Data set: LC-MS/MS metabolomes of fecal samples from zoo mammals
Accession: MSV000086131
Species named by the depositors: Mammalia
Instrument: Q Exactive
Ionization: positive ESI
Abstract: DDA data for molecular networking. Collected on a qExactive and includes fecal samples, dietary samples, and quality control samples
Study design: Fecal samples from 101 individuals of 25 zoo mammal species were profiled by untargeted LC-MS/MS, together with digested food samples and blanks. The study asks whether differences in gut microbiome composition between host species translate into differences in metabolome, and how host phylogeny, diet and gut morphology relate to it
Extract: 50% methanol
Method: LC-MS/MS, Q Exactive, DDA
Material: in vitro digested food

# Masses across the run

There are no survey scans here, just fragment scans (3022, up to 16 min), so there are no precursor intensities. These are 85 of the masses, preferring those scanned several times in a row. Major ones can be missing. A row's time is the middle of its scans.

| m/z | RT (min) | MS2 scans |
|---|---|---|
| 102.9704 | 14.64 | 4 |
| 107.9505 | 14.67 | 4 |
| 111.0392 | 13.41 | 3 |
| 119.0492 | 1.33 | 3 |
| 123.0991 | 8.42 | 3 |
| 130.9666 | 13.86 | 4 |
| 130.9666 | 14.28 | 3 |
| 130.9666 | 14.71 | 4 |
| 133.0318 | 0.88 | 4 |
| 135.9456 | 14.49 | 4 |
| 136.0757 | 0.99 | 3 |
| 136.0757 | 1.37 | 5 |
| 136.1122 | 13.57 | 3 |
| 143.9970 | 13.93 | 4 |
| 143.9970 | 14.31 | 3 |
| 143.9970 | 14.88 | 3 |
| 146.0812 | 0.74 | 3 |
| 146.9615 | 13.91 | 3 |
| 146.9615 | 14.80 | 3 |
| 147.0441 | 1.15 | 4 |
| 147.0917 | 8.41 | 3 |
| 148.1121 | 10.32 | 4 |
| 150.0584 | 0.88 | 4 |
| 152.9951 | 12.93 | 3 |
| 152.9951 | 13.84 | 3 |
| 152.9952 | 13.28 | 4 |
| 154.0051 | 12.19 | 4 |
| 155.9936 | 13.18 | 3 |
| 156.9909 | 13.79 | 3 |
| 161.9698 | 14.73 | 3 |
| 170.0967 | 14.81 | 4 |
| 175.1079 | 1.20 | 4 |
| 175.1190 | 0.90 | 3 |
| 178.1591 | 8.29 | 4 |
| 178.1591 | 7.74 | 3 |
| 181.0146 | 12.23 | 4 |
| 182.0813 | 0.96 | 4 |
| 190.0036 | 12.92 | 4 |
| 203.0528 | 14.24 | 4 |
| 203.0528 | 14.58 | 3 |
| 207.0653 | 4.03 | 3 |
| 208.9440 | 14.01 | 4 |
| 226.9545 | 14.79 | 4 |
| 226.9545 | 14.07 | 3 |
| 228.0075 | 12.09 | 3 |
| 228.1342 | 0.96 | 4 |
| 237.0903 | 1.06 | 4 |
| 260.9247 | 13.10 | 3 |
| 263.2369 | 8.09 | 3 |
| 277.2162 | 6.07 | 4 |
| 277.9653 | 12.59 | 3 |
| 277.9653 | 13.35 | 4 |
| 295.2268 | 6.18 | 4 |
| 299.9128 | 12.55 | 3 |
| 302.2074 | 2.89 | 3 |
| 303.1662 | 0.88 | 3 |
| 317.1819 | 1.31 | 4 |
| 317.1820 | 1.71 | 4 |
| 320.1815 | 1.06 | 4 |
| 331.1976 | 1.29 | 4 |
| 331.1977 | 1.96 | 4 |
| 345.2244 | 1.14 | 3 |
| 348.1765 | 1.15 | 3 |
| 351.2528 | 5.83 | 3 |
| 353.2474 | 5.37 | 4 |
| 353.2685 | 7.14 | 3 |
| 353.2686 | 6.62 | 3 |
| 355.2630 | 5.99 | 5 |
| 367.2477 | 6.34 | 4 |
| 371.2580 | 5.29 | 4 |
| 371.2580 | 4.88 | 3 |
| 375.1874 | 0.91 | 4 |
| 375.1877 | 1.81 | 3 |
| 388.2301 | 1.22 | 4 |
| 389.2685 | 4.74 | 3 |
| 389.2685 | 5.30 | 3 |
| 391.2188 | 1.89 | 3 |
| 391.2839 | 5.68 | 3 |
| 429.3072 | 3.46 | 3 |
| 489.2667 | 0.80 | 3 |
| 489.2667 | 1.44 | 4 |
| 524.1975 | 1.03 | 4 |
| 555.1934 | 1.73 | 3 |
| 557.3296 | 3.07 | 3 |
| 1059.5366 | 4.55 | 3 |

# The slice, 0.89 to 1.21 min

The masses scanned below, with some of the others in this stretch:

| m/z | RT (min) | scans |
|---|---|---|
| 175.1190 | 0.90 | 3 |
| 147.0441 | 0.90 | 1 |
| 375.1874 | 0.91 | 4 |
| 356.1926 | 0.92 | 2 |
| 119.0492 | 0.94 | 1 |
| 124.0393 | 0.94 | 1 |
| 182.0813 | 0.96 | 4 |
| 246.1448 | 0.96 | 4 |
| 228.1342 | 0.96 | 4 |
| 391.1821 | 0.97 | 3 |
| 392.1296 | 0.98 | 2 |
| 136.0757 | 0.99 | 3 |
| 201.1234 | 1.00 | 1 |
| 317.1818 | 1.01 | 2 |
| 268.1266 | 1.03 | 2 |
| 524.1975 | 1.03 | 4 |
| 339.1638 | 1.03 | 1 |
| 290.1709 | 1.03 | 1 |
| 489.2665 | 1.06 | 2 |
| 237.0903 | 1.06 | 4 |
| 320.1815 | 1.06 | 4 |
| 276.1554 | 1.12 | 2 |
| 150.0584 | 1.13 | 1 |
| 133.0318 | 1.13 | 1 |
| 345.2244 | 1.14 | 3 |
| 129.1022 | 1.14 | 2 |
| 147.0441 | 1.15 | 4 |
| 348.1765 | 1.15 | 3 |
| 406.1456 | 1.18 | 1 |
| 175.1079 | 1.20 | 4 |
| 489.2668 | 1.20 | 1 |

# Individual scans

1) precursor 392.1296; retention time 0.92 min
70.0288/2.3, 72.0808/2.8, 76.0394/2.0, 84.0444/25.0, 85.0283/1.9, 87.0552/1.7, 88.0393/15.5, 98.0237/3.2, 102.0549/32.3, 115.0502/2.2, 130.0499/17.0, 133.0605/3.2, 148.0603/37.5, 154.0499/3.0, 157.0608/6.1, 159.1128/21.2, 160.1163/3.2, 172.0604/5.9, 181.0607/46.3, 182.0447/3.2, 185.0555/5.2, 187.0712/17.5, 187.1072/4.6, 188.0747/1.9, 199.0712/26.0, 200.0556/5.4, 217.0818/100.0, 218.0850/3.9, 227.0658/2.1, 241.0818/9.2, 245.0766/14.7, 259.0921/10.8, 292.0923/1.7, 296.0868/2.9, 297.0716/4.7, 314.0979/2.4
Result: Ion C14H22N3O10+, likely [M+H]+ of C14H21N3O10; structure open.
Annotated peaks:
  297.0716 C12H13N2O7+
  259.0921 C10H15N2O6+
  245.0766 C9H13N2O6+
  241.0818 C10H13N2O5+
  217.0818 C8H13N2O5+
  200.0556 C8H10NO5+
  199.0712 C8H11N2O4+
  187.1072 C8H15N2O3+
  187.0712 C7H11N2O4+
  185.0555 C7H9N2O4+
  181.0607 C8H9N2O3+
  172.0604 C7H10NO4+
  159.1128 C7H15N2O2+
  157.0608 C6H9N2O3+
  148.0603 C5H10NO4+
  130.0499 C5H8NO3+
  102.0549 C4H8NO2+
  88.0393 C3H6NO2+
  84.0444 C4H6NO+
Possible structures for C14H21N3O10 [M+H]+ (probability):
  Asp-Glu-Glu, NC(CC(=O)O)C(=O)NC(CCC(=O)O)C(=O)NC(CCC(=O)O)C(=O)O: 0.49
  something else: 0.51

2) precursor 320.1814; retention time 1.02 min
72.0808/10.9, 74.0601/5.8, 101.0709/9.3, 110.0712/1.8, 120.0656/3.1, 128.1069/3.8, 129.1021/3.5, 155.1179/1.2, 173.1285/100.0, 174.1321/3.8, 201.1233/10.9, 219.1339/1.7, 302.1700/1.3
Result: Ion C13H26N3O6+, likely [M+H]+ of C13H25N3O6; structure open.
Annotated peaks:
  201.1233 C9H17N2O3+
  173.1285 C8H17N2O2+
  101.0709 C4H9N2O+
  74.0601 C3H8NO+
  72.0808 C4H10N+
Possible structures for C13H25N3O6 [M+H]+ (probability):
  Thr-Val-Thr, CC(C)C(NC(=O)C(N)C(C)O)C(=O)NC(C(=O)O)C(C)O: 0.46
  something else: 0.54

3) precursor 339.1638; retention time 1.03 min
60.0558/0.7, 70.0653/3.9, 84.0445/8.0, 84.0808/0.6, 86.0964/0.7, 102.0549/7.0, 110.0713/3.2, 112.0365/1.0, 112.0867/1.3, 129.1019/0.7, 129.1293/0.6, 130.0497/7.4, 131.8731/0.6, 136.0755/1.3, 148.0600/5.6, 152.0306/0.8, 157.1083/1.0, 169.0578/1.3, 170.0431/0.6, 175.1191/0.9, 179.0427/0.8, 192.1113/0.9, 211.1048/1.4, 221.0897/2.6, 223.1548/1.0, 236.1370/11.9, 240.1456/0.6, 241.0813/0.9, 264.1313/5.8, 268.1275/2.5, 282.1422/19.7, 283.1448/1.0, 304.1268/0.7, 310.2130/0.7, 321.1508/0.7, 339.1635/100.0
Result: Ion C13H24N4NaO5+, likely [M+Na]+ of C13H24N4O5; structure open. Class: Polypeptides.
Annotated peaks:
  339.1635 precursor
  282.1422 C11H21N3NaO4+ loss of C2H3NO
  268.1275 C10H19N3NaO4+ loss of C3H5NO
  264.1313 C11H19N3NaO3+ loss of C2H5NO2
  241.0813 C10H13N2O5+
  236.1370 C10H19N3NaO2+
  221.0897 C9H14N2NaO3+
  211.1048 C8H16N2NaO3+
  192.1113 C8H15N3NaO+
  179.0427 C6H8N2NaO3+
  175.1191 C6H15N4O2+
  169.0578 C5H10N2NaO3+
  157.1083 C6H13N4O+
  148.0600 C5H10NO4+
  136.0755 C8H10NO+
  130.0497 C5H8NO3+
  112.0867 C5H10N3+
  112.0365 C3H7NNaO2+
  110.0713 C5H8N3+
  102.0549 C4H8NO2+
  84.0445 C4H6NO+
  70.0653 C4H8N+

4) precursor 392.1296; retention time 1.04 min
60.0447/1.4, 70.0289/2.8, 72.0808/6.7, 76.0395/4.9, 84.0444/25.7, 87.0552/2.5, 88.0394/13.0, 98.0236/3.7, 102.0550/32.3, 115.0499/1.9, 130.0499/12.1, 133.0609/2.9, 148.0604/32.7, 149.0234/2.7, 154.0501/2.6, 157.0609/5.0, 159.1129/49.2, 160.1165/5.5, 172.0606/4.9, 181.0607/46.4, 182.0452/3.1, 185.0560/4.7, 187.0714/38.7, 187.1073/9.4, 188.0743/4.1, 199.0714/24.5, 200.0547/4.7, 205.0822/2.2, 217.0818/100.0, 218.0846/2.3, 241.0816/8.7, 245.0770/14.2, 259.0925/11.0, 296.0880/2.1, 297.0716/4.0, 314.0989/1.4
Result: Ion C14H22N3O10+, likely [M+H]+ of C14H21N3O10; structure open. Class: Polypeptides.
Annotated peaks:
  259.0925 C10H15N2O6+
  245.0770 C9H13N2O6+
  241.0816 C10H13N2O5+
  217.0818 C8H13N2O5+
  200.0547 C8H10NO5+
  199.0714 C8H11N2O4+
  187.1073 C8H15N2O3+
  187.0714 C7H11N2O4+
  185.0560 C7H9N2O4+
  181.0607 C8H9N2O3+
  172.0606 C7H10NO4+
  159.1129 C7H15N2O2+
  157.0609 C6H9N2O3+
  148.0604 C5H10NO4+
  130.0499 C5H8NO3+
  102.0550 C4H8NO2+
  88.0394 C3H6NO2+
  84.0444 C4H6NO+
  76.0395 C2H6NO2+
  72.0808 C4H10N+
Possible structures for C14H21N3O10 [M+H]+ (probability):
  Asp-Glu-Glu, NC(CC(=O)O)C(=O)NC(CCC(=O)O)C(=O)NC(CCC(=O)O)C(=O)O: 0.49
  something else: 0.51

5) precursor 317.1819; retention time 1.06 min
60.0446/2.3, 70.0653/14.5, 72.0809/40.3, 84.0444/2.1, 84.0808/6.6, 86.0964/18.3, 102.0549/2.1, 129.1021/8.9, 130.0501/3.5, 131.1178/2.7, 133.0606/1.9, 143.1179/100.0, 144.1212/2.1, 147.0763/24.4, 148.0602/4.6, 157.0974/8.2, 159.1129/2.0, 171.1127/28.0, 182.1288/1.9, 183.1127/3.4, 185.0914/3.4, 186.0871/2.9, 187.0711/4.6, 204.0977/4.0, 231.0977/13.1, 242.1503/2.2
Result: Comes out with scan 3, and together they fit one molecule, C13H24N4O5, as [M+Na]+ there and [M+H]+ here. That would make the ion C13H25N4O5+.
Annotated peaks:
  231.0977 C9H15N2O5+ loss of C4H10N2
  204.0977 C7H14N3O4+
  187.0711 C7H11N2O4+
  171.1127 C8H15N2O2+
  157.0974 C7H13N2O2+
  148.0602 C5H10NO4+
  147.0763 C5H11N2O3+
  143.1179 C7H15N2O+
  129.1021 C6H13N2O+
  86.0964 C5H12N+
  84.0808 C5H10N+
  72.0809 C4H10N+
  70.0653 C4H8N+

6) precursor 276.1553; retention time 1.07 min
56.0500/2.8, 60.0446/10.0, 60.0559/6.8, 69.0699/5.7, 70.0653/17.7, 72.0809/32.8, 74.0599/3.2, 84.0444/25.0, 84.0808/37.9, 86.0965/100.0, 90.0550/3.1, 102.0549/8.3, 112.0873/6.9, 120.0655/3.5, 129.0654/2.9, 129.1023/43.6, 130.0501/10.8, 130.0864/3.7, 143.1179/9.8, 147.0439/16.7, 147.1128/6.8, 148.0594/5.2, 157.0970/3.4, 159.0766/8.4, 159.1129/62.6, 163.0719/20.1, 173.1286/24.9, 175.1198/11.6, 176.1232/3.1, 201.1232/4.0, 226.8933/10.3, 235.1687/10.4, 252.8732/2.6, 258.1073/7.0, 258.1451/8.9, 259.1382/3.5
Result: Ion C11H22N3O5+, likely [M+H]+ of C11H21N3O5; structure open. Class: Polypeptides.
Annotated peaks:
  258.1451 C11H20N3O4+ loss of H2O
  201.1232 C9H17N2O3+ loss of C2H5NO2
  173.1286 C8H17N2O2+
  163.0719 C5H11N2O4+
  159.1129 C7H15N2O2+
  159.0766 C6H11N2O3+
  147.1128 C6H15N2O2+
  147.0439 C9H7O2+
  143.1179 C7H15N2O+
  130.0501 C5H8NO3+
  129.1023 C6H13N2O+
  112.0873 C5H10N3+
  102.0549 C4H8NO2+
  86.0965 C5H12N+
  84.0808 C5H10N+
  84.0444 C4H6NO+
  72.0809 C4H10N+
  70.0653 C4H8N+
  69.0699 C5H9+
  60.0446 C2H6NO+

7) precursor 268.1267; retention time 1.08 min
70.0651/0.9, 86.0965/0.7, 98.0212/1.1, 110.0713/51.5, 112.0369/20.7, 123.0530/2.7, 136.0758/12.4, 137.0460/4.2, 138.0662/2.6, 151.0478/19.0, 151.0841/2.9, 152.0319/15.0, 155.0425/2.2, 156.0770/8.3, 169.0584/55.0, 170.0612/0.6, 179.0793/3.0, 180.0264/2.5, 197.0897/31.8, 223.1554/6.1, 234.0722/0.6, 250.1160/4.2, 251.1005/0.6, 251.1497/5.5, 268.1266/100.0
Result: Ion C10H19N3NaO4+, likely [M+Na]+ of C10H19N3O4; structure open. This ion alone may not settle the call.
Annotated peaks:
  268.1266 precursor
  250.1160 C10H17N3NaO3+ loss of H2O
  197.0897 C7H14N2NaO3+ loss of C3H5NO
  180.0264 C6H7NNaO4+ loss of C4H12N2
  179.0793 C7H12N2NaO2+ loss of C3H7NO2
  169.0584 C5H10N2NaO3+ loss of C5H9NO
  156.0770 C6H10N3O2+
  152.0319 C5H7NNaO3+
  151.0841 C6H12N2NaO+
  151.0478 C5H8N2NaO2+
  138.0662 C6H8N3O+
  136.0758 C8H10NO+
  123.0530 C4H8N2NaO+
  112.0369 C3H7NNaO2+
  110.0713 C5H8N3+

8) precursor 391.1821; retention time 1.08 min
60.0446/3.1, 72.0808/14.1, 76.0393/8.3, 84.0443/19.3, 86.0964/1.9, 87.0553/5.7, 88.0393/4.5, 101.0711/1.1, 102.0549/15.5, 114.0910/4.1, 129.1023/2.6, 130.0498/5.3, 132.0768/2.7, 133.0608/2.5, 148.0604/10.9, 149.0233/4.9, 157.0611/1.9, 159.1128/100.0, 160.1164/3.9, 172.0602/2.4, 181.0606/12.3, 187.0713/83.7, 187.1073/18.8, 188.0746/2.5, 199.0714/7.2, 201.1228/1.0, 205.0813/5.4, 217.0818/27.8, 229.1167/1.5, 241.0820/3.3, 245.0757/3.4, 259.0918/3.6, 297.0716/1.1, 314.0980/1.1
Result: Ion C15H27N4O8+, likely [M+H]+ of C15H26N4O8; structure open.
Annotated peaks:
  217.0818 C8H13N2O5+
  205.0813 C7H13N2O5+
  199.0714 C8H11N2O4+
  187.1073 C8H15N2O3+
  187.0713 C7H11N2O4+
  181.0606 C8H9N2O3+
  159.1128 C7H15N2O2+
  149.0233 C8H5O3+
  148.0604 C5H10NO4+
  130.0498 C5H8NO3+
  114.0910 C6H12NO+
  102.0549 C4H8NO2+
  88.0393 C3H6NO2+
  87.0553 C3H7N2O+
  84.0443 C4H6NO+
  76.0393 C2H6NO2+
  72.0808 C4H10N+
Possible structures for C15H26N4O8 [M+H]+ (probability):
  CC(C)C(NC(=O)C(N)CO)C(=O)NC(CCC(=O)O)C(=O)NCC(=O)O (in silico): 0.18
  AS-I toxin, CC(C)C(NC(=O)C(N)CO)C(=O)NCC(=O)NC(CCC(=O)O)C(=O)O: 0.03
  something else: 0.79

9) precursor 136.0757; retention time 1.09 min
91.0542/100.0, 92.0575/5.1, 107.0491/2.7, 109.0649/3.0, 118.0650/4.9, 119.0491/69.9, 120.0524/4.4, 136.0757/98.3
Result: Ion formula C8H10NO+; adduct and structure open. May be an in-source fragment.
Annotated peaks:
  136.0757 precursor
  119.0491 C8H7O+ loss of NH3
  118.0650 C8H8N+ loss of H2O
  91.0542 C7H7+ loss of CH3NO

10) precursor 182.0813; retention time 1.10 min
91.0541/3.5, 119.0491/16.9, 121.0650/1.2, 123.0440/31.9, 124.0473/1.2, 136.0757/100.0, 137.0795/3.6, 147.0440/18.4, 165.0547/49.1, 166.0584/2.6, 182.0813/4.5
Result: Tyrosine, C9H11NO3, [M+H]+, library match (level 2). SMILES NC(Cc1ccc(O)cc1)C(=O)O No standard was run, so an isomer is possible.
Annotated peaks:
  182.0813 precursor
  165.0547 C9H9O3+ loss of NH3
  147.0440 C9H7O2+ loss of H2O + NH3
  136.0757 C8H10NO+ loss of CH2O2
  123.0440 C7H7O2+ loss of C2H5NO
  121.0650 C8H9O+ loss of CH3NO2
  119.0491 C8H7O+ loss of CH5NO2
  91.0541 C7H7+ loss of C2H5NO3

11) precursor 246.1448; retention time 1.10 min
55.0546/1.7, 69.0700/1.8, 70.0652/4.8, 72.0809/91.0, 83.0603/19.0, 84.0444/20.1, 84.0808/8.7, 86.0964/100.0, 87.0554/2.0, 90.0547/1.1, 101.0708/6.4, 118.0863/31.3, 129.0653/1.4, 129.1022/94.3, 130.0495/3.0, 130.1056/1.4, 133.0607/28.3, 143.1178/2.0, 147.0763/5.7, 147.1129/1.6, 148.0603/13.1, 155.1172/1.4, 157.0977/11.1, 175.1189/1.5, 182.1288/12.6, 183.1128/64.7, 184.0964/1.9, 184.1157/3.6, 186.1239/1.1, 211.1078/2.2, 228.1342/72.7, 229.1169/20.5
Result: Ion C10H20N3O4+, likely [M+H]+ of C10H19N3O4; structure open.
Annotated peaks:
  228.1342 C10H18N3O3+ loss of H2O
  183.1128 C9H15N2O2+ loss of CH5NO2
  182.1288 C9H16N3O+ loss of CH2O2 + H2O
  157.0977 C7H13N2O2+ loss of C3H7NO2
  148.0603 C5H10NO4+ loss of C5H10N2
  147.0763 C5H11N2O3+ loss of C5H9NO
  133.0607 C4H9N2O3+
  129.1022 C6H13N2O+
  118.0863 C5H12NO2+
  101.0708 C4H9N2O+
  86.0964 C5H12N+
  84.0808 C5H10N+
  84.0444 C4H6NO+
  83.0603 C4H7N2+
  72.0809 C4H10N+
  70.0652 C4H8N+

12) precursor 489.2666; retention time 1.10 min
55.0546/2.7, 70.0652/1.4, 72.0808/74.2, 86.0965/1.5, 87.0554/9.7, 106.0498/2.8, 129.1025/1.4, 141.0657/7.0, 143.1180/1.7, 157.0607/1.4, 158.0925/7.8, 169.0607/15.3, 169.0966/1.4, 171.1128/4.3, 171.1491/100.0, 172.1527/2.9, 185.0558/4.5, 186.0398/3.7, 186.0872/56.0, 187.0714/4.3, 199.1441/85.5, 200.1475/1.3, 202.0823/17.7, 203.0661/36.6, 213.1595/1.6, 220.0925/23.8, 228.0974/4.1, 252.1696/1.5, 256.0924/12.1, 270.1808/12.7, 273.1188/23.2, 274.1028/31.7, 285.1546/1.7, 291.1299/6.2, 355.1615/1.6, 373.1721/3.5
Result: Ion C20H37N6O8+, likely [M+H]+ of C20H36N6O8; structure open.
Annotated peaks:
  291.1299 C10H19N4O6+
  274.1028 C10H16N3O6+
  273.1188 C10H17N4O5+
  270.1808 C13H24N3O3+
  256.0924 C10H14N3O5+
  228.0974 C9H14N3O4+
  220.0925 C7H14N3O5+
  203.0661 C7H11N2O5+
  202.0823 C7H12N3O4+
  199.1441 C10H19N2O2+
  187.0714 C7H11N2O4+
  186.0872 C7H12N3O3+
  185.0558 C7H9N2O4+
  171.1491 C9H19N2O+
  171.1128 C8H15N2O2+
  169.0607 C7H9N2O3+
  158.0925 C6H12N3O2+
  141.0657 C6H9N2O2+
  87.0554 C3H7N2O+
  72.0808 C4H10N+
Possible structures for C20H36N6O8 [M+H]+ (probability):
  CC(NC(=O)C(NC(=O)C(N)C(C)C)C(C)C)C(=O)NC(CC(N)=O)C(=O)NC(CO)C(=O)O (in silico): 0.17
  something else: 0.83

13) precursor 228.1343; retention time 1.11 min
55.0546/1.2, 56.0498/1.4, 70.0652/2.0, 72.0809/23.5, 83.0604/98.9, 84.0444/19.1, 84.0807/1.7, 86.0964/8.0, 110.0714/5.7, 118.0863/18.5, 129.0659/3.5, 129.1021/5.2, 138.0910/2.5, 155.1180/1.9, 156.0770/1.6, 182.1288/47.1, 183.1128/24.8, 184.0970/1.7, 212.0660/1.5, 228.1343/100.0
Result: Level 3: related to the [M+H]+ ion of Pyroglutamylvaline, CC(C)C(NC(=O)C1CCC(=O)N1)C(=O)O, with +HN -O (-0.9840 Da). Formula C10H17N3O3, [M+H]+. The formula is firmer than the structure.
Annotated peaks:
  228.1343 precursor
  183.1128 C9H15N2O2+ loss of CH3NO
  182.1288 C9H16N3O+ loss of CH2O2
  155.1180 C8H15N2O+ loss of C2H3NO2
  138.0910 C8H12NO+ loss of C2H6N2O2
  129.0659 C5H9N2O2+ loss of C5H9NO
  118.0863 C5H12NO2+
  86.0964 C5H12N+
  84.0444 C4H6NO+
  83.0604 C4H7N2+
  72.0809 C4H10N+
  70.0652 C4H8N+
  56.0498 C3H6N+
  55.0546 C4H7+

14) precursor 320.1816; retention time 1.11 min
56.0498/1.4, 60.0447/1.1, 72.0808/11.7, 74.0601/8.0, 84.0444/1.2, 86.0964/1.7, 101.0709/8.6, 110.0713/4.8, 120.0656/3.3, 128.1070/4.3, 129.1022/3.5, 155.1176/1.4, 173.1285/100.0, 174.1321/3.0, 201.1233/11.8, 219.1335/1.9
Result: Ion C13H26N3O6+, likely [M+H]+ of C13H25N3O6; structure open.
Annotated peaks:
  201.1233 C9H17N2O3+
  173.1285 C8H17N2O2+
  128.1070 C7H14NO+
  110.0713 C5H8N3+
  101.0709 C4H9N2O+
  74.0601 C3H8NO+
  72.0808 C4H10N+
Possible structures for C13H25N3O6 [M+H]+ (probability):
  Thr-Val-Thr, CC(C)C(NC(=O)C(N)C(C)O)C(=O)NC(C(=O)O)C(C)O: 0.46
  something else: 0.54

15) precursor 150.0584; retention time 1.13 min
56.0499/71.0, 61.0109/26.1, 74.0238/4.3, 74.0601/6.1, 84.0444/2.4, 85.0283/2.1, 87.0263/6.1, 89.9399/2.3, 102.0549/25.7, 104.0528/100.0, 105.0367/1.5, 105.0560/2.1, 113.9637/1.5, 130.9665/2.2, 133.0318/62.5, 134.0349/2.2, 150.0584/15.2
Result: Putatively Methionine (C5H11NO2S, [M+H]+): CSCCC(N)C(=O)O Isomers are not excluded.
Annotated peaks:
  150.0584 precursor
  133.0318 C5H9O2S+ loss of NH3
  105.0367 C4H9OS+ loss of CH3NO
  104.0528 C4H10NS+ loss of CH2O2
  102.0549 C4H8NO2+ loss of CH4S
  87.0263 C4H7S+ loss of CH5NO2
  85.0283 C4H5O2+
  84.0444 C4H6NO+
  74.0601 C3H8NO+ loss of C2H4OS
  74.0238 C2H4NO2+ loss of C3H8S
  61.0109 C2H5S+ loss of C3H7NO2
  56.0499 C3H6N+ loss of C2H6O2S

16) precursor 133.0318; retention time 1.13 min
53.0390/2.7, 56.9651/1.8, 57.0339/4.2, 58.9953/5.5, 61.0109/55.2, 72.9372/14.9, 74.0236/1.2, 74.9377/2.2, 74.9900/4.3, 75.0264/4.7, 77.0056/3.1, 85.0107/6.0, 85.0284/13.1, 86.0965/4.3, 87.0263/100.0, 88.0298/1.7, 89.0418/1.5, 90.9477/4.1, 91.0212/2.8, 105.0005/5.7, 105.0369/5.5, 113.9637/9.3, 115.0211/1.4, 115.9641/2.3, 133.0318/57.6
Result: Elutes with scan 15, and the two masses fit one molecule, C5H11NO2S, as [M+H]+ there and [M+H-NH3]+ here. So this ion is probably C5H9O2S+.
Annotated peaks:
  133.0318 precursor
  105.0369 C4H9OS+ loss of CO
  105.0005 C3H5O2S+ loss of C2H4
  87.0263 C4H7S+ loss of CH2O2
  85.0284 C4H5O2+ loss of CH4S
  85.0107 C4H5S+ loss of CH4O2
  75.0264 C3H7S+ loss of C2H2O2
  74.9900 C2H3OS+ loss of C3H6O
  61.0109 C2H5S+ loss of C3H4O2
  58.9953 C2H3S+ loss of C3H6O2
  57.0339 C3H5O+ loss of C2H4OS
Possible structures for C5H8O2S [M+H]+ (probability):
  3-methylsulfanyloxolan-2-one, CSC1CCOC1=O: 0.42
  something else: 0.58

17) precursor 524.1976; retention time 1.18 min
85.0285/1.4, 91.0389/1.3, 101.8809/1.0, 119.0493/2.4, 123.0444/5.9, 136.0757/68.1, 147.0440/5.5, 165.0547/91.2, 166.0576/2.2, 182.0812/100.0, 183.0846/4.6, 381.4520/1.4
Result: Precursor ion composition C21H34NO14+; no structure assigned.
Annotated peaks:
  182.0812 C9H12NO3+
  165.0547 C9H9O3+
  147.0440 C9H7O2+
  123.0444 C7H7O2+

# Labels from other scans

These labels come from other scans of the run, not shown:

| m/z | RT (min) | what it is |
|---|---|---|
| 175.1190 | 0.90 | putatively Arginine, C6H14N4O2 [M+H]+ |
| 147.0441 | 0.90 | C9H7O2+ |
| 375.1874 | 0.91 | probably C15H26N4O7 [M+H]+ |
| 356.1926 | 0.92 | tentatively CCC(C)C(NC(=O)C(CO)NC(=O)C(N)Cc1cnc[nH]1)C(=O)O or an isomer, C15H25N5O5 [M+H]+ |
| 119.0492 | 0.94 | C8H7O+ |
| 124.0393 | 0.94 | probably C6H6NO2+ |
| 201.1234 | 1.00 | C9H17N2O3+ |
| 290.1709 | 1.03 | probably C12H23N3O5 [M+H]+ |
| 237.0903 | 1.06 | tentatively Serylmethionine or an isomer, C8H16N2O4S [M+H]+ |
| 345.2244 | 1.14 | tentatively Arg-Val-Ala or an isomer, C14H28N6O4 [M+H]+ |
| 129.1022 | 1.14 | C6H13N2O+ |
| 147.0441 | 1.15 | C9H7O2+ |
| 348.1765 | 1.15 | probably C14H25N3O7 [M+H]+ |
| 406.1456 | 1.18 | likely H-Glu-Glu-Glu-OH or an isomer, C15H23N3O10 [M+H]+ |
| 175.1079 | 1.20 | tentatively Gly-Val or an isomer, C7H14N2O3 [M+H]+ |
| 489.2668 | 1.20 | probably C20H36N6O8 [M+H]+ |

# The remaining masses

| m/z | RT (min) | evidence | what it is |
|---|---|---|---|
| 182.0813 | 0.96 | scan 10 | putatively Tyrosine, C9H11NO3 [M+H]+ |
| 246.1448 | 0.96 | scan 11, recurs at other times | probably C10H19N3O4 [M+H]+ (perhaps background, or a peak's tail) |
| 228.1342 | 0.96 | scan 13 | probably C10H17N3O3 [M+H]+ |
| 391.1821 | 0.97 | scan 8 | probably C15H26N4O8 [M+H]+ |
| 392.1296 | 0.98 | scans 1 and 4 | probably C14H21N3O10 [M+H]+ |
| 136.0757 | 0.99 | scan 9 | C8H10NO+ |
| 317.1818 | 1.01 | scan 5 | probably C13H24N4O5 [M+H]+ |
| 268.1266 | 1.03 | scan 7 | probably C10H19N3O4 [M+Na]+ |
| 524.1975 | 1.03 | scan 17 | C21H34NO14+ |
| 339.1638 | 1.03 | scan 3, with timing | probably [M+Na]+ of the molecule that gives 317.1818 (C13H24N4O5) |
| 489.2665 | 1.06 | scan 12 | probably C20H36N6O8 [M+H]+ |
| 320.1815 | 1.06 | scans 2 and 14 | probably C13H25N3O6 [M+H]+ |
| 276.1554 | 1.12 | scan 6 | probably C11H21N3O5 [M+H]+ |
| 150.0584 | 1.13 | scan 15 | putatively Methionine, C5H11NO2S [M+H]+ |
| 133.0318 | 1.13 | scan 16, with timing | probably [M+H-NH3]+ of the molecule that gives 150.0584 (putatively Methionine) |

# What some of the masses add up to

- At 1.01 min, 2 masses probably come from one molecule, C13H24N4O5: 317.1818 [M+H]+ and 339.1638 [M+Na]+.
- At 1.13 min, 2 masses probably come from one molecule, putatively Methionine (C5H11NO2S): 150.0584 [M+H]+ and 133.0318 [M+H-NH3]+.